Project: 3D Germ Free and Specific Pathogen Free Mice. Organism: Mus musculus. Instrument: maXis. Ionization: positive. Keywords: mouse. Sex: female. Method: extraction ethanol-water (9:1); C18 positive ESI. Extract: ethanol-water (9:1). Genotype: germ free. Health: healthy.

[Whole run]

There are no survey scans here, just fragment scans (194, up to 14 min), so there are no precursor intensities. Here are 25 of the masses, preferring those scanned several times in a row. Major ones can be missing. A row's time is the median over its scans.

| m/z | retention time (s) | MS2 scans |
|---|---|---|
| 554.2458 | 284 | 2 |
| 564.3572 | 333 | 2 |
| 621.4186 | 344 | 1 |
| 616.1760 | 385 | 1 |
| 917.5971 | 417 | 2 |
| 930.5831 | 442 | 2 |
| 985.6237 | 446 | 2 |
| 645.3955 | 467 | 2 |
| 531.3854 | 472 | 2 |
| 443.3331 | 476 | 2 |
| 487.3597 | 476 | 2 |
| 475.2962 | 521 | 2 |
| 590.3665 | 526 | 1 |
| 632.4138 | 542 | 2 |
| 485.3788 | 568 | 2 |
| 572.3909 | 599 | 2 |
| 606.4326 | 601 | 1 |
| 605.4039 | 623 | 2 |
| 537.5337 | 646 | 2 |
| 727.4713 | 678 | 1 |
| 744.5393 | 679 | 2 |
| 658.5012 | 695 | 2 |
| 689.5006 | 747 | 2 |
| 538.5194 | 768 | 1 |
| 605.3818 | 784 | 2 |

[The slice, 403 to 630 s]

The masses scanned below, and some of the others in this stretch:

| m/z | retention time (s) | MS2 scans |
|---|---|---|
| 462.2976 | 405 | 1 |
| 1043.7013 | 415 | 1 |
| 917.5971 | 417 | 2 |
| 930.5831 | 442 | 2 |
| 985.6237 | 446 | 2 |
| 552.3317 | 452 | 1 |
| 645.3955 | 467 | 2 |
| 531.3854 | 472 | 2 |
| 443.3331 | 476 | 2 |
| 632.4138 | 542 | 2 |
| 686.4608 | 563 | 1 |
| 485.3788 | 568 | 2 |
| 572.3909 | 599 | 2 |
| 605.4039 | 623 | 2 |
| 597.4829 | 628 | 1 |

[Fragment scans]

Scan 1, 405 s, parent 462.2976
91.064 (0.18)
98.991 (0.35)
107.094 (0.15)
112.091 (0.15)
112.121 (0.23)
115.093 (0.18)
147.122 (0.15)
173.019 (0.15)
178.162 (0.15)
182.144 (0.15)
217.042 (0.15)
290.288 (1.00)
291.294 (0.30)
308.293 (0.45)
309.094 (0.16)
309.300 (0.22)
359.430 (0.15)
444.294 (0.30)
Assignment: Best ion formula, uncertain: C23H45NO6P+. A better scan would help confirm this.

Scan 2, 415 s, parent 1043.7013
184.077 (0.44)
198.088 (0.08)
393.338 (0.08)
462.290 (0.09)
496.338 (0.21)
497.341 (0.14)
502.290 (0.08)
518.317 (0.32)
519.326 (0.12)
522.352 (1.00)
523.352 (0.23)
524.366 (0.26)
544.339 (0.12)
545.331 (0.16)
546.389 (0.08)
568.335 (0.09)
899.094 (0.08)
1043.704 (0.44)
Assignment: Best ion formula, uncertain: C52H105N2O14P2+. This ion alone may not settle the call. Some main peaks are unassigned, so the spectrum may be mixed.

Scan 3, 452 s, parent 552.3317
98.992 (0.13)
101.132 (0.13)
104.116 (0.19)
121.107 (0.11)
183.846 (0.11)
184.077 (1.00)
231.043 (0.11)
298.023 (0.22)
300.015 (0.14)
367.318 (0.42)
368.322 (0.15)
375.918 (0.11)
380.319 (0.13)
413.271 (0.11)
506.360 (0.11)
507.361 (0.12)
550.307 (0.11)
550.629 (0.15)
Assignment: Best ion formula, uncertain: C26H51NO9P+. A better scan would help confirm this.

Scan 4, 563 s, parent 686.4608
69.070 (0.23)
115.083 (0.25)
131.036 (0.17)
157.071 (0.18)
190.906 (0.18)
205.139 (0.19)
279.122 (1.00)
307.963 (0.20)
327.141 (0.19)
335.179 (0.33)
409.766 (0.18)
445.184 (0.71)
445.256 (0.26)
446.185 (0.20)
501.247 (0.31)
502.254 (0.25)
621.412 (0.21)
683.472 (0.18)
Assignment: Ion formula C40H64NO8+; adduct and structure open. A better scan would help confirm this.

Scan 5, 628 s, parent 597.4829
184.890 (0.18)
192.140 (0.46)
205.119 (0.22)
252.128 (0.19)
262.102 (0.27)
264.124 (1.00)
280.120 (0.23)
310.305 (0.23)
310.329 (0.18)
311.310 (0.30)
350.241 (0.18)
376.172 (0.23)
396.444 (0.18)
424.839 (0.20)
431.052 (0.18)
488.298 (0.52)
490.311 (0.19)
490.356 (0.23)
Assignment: Best ion formula, uncertain: C34H65N2O6+. This ion alone may not settle the call. Some main peaks are unassigned, so the spectrum may be mixed.

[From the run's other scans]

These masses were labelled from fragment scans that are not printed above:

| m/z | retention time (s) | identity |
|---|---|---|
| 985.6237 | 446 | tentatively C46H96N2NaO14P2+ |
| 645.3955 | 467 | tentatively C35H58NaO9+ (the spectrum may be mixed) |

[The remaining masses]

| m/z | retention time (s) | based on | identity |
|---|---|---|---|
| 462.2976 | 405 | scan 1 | tentatively C23H45NO6P+ |
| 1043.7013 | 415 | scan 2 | tentatively C52H105N2O14P2+ (the spectrum may be mixed) |
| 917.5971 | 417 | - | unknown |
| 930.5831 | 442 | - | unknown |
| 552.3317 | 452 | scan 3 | tentatively C26H51NO9P+ |
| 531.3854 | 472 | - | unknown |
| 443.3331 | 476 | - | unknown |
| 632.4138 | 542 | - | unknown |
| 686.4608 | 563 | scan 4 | probably C40H64NO8+ |
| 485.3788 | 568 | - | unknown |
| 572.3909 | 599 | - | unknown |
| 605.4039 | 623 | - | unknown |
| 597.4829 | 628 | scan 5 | tentatively C34H65N2O6+ (the spectrum may be mixed) |